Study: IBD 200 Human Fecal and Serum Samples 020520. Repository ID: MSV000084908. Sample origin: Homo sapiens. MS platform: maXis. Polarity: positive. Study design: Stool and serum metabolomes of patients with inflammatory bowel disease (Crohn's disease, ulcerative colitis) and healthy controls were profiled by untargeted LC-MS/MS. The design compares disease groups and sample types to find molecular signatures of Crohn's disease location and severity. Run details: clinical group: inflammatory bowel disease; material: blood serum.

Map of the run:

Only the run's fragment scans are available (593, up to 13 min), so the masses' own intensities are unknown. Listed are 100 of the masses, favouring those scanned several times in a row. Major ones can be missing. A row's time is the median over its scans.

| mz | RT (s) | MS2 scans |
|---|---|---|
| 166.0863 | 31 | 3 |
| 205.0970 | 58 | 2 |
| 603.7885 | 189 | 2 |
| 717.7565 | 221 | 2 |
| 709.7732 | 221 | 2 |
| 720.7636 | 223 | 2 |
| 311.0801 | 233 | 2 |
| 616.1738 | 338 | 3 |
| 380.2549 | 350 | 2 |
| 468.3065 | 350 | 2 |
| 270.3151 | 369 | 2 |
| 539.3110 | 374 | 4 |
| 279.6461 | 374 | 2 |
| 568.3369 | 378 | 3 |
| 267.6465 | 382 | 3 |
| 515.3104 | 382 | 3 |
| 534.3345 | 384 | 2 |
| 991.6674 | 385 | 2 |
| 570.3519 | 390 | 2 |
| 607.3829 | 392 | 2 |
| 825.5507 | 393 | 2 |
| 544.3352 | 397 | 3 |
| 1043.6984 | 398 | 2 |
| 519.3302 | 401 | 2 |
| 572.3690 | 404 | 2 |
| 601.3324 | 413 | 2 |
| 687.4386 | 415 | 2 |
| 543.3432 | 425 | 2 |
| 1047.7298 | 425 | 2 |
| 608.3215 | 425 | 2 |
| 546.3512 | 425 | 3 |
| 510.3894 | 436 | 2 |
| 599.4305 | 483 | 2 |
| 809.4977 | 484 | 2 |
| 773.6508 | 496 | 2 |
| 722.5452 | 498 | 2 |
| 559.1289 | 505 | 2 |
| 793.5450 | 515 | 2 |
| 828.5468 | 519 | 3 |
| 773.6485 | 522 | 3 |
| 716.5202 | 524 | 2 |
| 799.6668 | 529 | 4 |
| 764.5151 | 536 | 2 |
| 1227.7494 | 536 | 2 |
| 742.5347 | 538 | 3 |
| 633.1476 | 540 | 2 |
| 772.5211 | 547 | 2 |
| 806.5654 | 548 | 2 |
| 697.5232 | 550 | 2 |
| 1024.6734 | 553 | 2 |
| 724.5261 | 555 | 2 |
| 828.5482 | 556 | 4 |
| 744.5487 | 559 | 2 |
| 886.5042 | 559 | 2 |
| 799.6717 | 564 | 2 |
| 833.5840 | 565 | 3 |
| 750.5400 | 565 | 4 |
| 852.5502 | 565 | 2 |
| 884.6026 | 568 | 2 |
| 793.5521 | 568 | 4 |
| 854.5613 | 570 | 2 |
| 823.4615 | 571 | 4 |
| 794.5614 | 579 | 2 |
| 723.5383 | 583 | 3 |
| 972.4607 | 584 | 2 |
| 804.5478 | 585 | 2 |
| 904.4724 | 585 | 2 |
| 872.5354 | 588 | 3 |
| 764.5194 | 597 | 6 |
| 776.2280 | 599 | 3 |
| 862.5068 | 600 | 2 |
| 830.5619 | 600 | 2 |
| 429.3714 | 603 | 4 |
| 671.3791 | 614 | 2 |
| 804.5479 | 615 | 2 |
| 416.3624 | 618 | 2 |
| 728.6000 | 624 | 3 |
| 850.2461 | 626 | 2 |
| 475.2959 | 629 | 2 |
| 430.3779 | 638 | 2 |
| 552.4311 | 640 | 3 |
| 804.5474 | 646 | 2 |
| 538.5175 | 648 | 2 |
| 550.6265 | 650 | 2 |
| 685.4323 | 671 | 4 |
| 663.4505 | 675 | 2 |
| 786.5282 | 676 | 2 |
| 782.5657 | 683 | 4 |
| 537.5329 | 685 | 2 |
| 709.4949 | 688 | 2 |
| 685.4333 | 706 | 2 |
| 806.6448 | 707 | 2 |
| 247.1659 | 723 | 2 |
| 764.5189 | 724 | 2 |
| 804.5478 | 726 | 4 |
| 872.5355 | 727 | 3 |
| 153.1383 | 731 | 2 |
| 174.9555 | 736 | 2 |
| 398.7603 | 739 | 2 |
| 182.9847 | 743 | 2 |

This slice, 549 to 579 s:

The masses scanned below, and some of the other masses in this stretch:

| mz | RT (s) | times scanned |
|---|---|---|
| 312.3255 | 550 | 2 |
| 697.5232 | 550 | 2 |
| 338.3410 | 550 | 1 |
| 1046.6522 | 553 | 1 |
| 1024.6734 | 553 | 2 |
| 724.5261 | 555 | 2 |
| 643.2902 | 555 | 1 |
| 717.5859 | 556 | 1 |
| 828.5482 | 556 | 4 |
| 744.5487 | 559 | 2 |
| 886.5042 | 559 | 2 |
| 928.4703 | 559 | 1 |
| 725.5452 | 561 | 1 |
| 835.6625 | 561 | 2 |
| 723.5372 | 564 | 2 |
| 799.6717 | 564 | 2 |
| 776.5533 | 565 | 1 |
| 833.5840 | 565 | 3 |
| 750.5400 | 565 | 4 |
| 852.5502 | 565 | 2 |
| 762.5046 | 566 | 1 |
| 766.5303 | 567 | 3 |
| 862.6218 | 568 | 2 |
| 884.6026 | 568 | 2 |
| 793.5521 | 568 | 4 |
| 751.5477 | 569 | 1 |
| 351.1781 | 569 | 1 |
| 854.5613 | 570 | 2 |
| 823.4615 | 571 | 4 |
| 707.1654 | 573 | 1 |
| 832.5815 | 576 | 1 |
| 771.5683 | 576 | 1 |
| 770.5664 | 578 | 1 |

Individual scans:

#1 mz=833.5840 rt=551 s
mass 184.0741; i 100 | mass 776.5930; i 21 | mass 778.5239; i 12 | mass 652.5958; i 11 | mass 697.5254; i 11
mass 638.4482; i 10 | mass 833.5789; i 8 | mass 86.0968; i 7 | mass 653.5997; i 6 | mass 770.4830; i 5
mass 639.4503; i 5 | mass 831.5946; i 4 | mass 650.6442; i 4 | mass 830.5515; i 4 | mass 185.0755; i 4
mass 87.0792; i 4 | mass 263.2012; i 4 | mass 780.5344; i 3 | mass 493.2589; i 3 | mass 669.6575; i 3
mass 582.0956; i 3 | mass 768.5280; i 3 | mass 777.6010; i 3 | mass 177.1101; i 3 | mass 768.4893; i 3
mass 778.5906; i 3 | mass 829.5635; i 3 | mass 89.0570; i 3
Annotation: Tentatively the lipid PC 40:7 (C48H82NO8P, [M+H]+). What was isolated is the M+1 isotope of that ion. Estimated probability 0.66.

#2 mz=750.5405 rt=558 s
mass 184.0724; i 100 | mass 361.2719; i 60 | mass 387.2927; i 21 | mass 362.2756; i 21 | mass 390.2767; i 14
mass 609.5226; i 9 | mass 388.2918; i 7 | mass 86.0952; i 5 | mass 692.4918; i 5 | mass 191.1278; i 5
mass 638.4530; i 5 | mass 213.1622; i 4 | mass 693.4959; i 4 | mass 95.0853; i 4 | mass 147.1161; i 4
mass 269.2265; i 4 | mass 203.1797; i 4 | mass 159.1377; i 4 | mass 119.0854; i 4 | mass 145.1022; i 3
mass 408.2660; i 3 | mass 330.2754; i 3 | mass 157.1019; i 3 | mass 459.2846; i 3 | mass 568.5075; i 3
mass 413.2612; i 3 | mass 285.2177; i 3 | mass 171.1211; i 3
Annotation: Composition C43H77NO7P+; not identified further.

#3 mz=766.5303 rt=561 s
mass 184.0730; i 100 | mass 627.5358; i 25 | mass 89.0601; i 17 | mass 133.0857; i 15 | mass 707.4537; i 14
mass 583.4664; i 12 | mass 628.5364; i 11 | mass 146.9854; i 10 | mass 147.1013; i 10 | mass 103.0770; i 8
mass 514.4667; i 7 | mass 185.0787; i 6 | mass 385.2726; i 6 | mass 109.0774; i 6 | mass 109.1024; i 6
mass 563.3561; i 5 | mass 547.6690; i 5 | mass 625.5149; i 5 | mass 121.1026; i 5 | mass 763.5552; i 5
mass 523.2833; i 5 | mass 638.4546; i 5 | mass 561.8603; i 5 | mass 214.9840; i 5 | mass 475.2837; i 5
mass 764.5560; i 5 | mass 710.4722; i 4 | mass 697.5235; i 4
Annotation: Ion formula probably C41H78NNaO8P+. Estimated probability 0.89. Class: Glycerophospholipids. Another ion of the same compound would help confirm this.
Peaks:
m/z 109.1024 C8H13+
m/z 121.1026 C9H13+
m/z 146.9854 C4H4O4P+
m/z 147.1013 C7H15O3+
m/z 523.2833 C26H45NaO7P+
m/z 627.5358 C39H72NaO4+
m/z 697.5235 C40H74O7P+ (loss of CH4NNaO)
m/z 710.4722 C37H70NNaO8P+ (loss of C4H8)

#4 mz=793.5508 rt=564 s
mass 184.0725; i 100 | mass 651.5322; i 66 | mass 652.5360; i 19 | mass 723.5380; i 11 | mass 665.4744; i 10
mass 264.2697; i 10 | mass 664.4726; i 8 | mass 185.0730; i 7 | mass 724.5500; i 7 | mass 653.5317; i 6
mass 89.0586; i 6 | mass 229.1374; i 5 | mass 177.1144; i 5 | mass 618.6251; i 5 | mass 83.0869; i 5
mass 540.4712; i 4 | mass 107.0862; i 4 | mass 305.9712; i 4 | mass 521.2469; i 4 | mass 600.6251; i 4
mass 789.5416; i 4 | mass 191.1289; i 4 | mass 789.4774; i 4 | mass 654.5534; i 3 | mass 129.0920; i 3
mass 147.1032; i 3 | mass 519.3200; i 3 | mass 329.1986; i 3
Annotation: Ion formula probably C45H79NO8P+. What was isolated is the M+1 isotope of that ion.

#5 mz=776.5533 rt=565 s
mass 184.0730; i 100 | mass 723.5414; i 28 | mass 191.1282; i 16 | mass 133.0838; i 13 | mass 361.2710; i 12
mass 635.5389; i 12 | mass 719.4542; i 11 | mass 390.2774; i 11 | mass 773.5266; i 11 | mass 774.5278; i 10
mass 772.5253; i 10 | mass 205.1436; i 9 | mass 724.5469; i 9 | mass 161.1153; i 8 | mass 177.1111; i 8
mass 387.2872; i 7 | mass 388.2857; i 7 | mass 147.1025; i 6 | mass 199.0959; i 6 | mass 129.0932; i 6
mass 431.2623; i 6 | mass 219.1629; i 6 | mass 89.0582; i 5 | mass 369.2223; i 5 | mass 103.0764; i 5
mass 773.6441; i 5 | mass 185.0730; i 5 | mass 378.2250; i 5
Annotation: The ion is best explained as C45H79NO7P+.
Peaks:
m/z 103.0764 C5H11O2+
m/z 147.1025 C7H15O3+
m/z 191.1282 C9H19O4+
m/z 205.1436 C10H21O4+
m/z 378.2250 C28H28N+
m/z 388.2857 C24H38NO3+
m/z 390.2774 C20H41NO4P+
m/z 723.5414 C45H74NO4P+•

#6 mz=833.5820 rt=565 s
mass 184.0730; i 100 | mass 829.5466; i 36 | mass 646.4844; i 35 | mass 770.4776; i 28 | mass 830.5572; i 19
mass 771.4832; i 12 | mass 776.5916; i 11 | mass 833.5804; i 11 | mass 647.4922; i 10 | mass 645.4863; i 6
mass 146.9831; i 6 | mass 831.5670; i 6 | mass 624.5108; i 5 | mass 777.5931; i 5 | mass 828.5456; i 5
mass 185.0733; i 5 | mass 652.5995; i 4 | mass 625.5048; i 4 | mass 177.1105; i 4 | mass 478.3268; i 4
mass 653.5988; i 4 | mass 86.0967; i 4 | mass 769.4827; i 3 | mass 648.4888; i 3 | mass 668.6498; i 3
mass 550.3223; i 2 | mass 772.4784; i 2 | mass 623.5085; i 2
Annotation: Tentatively the lipid PC 40:7 (C48H82NO8P, [M+H]+). What was isolated is the M+1 isotope of that ion. Estimated probability 0.70.

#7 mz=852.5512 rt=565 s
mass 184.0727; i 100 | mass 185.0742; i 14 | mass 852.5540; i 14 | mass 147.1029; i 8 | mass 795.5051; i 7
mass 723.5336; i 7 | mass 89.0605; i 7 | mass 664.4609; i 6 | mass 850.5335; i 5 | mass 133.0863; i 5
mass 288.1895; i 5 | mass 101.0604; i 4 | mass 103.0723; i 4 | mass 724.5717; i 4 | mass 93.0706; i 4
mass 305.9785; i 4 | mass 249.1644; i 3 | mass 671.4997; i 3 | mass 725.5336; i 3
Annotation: phosphatidylcholine; PC 42:11; C50H78NO8P; [M+H]+.
Peaks:
m/z 101.0604 C5H9O2+
m/z 147.1029 C7H15O3+
m/z 724.5717 C49H74NO3+
m/z 852.5540 C50H79NO8P+ precursor

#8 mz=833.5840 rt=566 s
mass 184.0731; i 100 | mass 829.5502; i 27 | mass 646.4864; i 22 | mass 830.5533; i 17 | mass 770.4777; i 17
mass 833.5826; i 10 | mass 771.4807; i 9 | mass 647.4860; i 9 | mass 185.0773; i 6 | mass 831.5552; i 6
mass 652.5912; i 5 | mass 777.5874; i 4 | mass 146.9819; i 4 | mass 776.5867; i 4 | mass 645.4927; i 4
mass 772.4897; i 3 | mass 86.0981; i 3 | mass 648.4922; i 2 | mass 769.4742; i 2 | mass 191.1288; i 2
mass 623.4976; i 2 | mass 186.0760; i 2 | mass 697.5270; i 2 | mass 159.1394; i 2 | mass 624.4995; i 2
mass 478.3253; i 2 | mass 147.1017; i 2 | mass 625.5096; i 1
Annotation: Probably PC 40:7, C48H82NO8P, as [M+H]+. What was isolated is the M+1 isotope of that ion. Estimated probability 0.81.

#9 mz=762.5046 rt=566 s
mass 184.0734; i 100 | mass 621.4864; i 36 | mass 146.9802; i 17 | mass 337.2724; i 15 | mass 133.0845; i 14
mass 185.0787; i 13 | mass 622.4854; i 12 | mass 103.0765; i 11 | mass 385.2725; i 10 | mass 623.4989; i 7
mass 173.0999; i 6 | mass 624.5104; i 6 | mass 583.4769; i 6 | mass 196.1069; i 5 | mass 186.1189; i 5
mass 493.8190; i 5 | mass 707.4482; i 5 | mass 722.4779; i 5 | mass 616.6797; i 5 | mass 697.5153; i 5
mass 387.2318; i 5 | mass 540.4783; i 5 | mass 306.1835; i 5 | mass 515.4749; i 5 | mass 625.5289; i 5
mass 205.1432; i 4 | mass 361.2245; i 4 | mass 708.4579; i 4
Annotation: Ion formula probably C43H73NO8P+. Estimated probability 0.83. Class: Glycerophospholipids.
Peaks:
m/z 103.0765 C5H11O2+
m/z 205.1432 C10H21O4+
m/z 306.1835 C14H29NO4P+
m/z 385.2725 C18H42O6P+
m/z 540.4783 C36H62NO2+
m/z 722.4779 C40H69NO8P+ (loss of C3H4)

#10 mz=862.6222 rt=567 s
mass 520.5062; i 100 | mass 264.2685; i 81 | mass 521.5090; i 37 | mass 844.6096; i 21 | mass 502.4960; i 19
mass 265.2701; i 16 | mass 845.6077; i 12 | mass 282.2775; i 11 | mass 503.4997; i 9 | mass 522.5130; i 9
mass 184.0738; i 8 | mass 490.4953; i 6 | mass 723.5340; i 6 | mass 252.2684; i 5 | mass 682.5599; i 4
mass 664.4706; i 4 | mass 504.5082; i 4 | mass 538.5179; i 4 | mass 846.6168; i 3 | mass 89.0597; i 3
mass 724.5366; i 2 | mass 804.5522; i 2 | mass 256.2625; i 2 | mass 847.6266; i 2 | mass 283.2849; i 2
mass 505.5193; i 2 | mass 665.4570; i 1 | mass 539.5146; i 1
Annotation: Composition C46H88NO13+; not identified further. A better scan would help confirm this.

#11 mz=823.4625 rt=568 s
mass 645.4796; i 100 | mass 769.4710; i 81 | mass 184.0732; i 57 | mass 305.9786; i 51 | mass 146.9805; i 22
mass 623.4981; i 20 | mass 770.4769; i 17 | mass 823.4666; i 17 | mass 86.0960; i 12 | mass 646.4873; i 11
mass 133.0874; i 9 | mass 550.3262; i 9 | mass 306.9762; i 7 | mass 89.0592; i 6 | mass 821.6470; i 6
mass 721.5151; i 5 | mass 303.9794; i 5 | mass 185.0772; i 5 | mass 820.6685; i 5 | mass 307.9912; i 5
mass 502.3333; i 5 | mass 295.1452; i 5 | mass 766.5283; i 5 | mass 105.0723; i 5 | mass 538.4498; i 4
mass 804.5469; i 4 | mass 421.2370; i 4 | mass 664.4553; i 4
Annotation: By mass alone: 133.0874 C6H13O3+, 89.0592 C4H9O2+, 86.0960 C5H12N+.

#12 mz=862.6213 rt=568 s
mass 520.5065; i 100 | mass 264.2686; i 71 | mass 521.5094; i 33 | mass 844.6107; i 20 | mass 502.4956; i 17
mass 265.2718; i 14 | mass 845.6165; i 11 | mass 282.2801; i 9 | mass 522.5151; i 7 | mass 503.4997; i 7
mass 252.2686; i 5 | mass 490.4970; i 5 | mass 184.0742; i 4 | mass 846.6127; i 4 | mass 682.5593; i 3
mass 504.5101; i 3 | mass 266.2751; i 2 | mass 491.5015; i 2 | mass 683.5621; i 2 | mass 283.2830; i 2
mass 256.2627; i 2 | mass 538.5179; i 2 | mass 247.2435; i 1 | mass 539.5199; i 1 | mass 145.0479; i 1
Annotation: Composition C46H88NO13+; not identified further. A better scan would help confirm this.

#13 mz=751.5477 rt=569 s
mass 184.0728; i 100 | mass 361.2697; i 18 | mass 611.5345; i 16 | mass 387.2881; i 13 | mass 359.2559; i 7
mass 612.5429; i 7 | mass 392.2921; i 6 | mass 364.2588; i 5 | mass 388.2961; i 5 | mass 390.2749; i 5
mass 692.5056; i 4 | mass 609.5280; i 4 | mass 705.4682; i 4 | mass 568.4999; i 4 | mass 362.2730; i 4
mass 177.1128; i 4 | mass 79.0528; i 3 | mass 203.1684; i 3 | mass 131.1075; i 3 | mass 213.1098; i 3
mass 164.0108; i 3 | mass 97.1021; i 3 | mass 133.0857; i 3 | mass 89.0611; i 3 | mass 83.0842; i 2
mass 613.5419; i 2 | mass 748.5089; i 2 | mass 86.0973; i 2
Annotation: Ion formula probably C43H77NO7P+. What was isolated is the M+1 isotope of that ion. Estimated probability 0.71.

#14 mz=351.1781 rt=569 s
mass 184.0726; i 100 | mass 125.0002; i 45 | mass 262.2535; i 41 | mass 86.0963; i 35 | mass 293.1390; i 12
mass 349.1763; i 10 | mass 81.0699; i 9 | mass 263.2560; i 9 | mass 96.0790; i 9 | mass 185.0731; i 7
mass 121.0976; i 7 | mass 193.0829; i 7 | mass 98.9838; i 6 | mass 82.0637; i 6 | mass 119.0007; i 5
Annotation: By mass alone: 121.0976 C4H13N2O2+, 86.0963 C5H12N+, 81.0699 C6H9+.

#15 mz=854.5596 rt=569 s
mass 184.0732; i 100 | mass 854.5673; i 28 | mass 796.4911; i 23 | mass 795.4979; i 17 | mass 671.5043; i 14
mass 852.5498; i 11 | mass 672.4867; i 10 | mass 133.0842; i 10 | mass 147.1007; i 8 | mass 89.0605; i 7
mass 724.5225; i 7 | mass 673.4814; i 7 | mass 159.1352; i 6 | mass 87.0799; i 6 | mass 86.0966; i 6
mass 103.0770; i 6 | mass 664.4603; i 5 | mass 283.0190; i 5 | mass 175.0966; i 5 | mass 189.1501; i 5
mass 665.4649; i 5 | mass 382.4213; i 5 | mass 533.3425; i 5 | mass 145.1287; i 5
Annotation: Ion formula probably C48H82NNaO8P+. Estimated probability 0.80. Class: Glycerophospholipids. A better scan would help confirm this.
Peaks:
m/z 86.0966 C5H12N+
m/z 87.0799 C5H11O+
m/z 175.0966 C8H15O4+
m/z 189.1501 C10H21O3+
m/z 533.3425 C31H50O5P+
m/z 795.4979 C45H73NaO8P+ (loss of C3H9N)
m/z 796.4911 C44H72NNaO8P+ (loss of C4H10)
m/z 854.5673 C48H82NNaO8P+ precursor

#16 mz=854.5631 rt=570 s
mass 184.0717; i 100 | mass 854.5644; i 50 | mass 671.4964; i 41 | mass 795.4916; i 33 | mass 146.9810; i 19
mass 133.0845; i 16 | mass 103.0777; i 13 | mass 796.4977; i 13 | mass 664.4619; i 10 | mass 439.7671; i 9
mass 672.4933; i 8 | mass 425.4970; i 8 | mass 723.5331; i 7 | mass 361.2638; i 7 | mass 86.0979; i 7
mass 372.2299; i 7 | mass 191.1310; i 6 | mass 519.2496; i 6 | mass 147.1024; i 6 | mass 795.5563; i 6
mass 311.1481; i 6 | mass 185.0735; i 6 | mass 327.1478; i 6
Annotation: Ion formula probably C48H82NNaO8P+. Estimated probability 0.58.
Peaks:
m/z 147.1024 C7H15O3+
m/z 519.2496 C26H41NaO7P+
m/z 854.5644 C48H82NNaO8P+ precursor

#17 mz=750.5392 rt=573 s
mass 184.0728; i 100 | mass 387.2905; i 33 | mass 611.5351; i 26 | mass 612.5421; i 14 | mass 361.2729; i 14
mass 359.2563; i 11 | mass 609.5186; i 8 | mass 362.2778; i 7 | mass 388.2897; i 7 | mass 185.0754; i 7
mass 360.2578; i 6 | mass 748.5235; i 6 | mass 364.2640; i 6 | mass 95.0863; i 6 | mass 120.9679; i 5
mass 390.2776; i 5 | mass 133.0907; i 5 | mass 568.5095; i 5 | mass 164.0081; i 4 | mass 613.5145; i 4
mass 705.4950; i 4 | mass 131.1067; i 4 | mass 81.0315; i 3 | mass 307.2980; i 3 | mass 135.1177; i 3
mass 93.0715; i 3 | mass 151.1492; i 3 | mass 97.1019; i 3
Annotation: Composition C43H77NO7P+; not identified further. Estimated probability 1.00. Class: Glycerophospholipids.
Peaks:
m/z 95.0863 C7H11+
m/z 387.2905 C25H39O3+
m/z 390.2776 C20H41NO4P+
m/z 568.5095 C38H66NO2+

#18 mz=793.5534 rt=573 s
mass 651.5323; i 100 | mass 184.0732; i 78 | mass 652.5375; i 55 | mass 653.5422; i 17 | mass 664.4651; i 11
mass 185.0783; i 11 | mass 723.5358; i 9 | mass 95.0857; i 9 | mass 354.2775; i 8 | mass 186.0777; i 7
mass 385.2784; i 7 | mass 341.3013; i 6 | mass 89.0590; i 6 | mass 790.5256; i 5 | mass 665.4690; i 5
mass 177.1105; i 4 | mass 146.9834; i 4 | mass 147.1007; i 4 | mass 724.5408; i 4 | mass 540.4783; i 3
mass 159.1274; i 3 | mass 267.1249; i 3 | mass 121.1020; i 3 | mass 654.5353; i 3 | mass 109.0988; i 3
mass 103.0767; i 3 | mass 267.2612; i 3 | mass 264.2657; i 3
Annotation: Losses from the precursor: C2H8NO4P to 652.5375. By mass alone: 95.0857 C7H11+.

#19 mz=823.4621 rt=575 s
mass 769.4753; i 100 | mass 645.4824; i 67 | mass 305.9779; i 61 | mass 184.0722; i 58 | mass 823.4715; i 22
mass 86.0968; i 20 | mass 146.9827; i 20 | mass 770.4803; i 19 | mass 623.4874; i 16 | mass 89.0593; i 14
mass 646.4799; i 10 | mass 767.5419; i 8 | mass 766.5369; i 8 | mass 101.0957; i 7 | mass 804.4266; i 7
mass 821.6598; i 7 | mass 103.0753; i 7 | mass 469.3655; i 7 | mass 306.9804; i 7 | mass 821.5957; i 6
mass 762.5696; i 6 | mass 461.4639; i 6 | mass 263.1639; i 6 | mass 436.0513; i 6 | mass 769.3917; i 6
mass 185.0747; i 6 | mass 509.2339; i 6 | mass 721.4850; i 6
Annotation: By mass alone: 89.0593 C4H9O2+, 86.0968 C5H12N+.

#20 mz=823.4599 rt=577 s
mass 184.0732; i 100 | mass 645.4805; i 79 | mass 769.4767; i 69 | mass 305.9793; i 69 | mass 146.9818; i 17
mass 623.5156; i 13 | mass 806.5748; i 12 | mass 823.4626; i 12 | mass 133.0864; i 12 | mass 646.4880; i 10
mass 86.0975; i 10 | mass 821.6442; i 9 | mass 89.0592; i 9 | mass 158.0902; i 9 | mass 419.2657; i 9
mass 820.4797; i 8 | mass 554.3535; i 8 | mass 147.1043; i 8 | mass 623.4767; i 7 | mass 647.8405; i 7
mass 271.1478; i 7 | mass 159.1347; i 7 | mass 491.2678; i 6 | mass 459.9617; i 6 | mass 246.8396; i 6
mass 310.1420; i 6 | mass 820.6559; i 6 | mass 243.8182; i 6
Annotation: By mass alone: 89.0592 C4H9O2+, 86.0975 C5H12N+.

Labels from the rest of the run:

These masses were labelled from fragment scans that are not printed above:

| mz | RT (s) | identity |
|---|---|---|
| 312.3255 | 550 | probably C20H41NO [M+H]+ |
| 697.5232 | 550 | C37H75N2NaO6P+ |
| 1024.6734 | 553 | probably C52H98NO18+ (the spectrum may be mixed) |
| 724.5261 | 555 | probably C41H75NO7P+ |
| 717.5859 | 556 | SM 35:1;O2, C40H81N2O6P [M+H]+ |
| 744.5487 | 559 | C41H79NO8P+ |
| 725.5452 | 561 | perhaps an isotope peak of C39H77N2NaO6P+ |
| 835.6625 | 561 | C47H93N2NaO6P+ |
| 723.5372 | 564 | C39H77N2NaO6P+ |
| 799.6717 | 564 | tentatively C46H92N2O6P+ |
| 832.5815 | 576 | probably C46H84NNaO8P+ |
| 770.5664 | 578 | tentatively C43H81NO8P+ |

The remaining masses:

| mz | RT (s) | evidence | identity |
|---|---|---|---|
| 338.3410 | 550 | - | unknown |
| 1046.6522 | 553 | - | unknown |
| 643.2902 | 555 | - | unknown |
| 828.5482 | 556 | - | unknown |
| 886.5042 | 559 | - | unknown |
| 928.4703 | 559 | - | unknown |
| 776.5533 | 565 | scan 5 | C45H79NO7P+ |
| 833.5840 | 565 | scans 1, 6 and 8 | perhaps an isotope peak of C48H83NO8P+ |
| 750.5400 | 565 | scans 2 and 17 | probably C43H77NO7P+ |
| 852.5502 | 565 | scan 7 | PC 42:11, C50H78NO8P [M+H]+ |
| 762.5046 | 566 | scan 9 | tentatively C43H73NO8P+ |
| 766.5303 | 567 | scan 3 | tentatively C41H78NNaO8P+ |
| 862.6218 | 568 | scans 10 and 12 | probably C46H88NO13+ |
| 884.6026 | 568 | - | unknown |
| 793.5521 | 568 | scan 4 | perhaps an isotope peak of C45H79NO8P+ |
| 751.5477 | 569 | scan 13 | perhaps an isotope peak of C43H77NO7P+ |
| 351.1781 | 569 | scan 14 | unknown |
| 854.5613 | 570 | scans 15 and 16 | tentatively C48H82NNaO8P+ |
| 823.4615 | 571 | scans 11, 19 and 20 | unknown |
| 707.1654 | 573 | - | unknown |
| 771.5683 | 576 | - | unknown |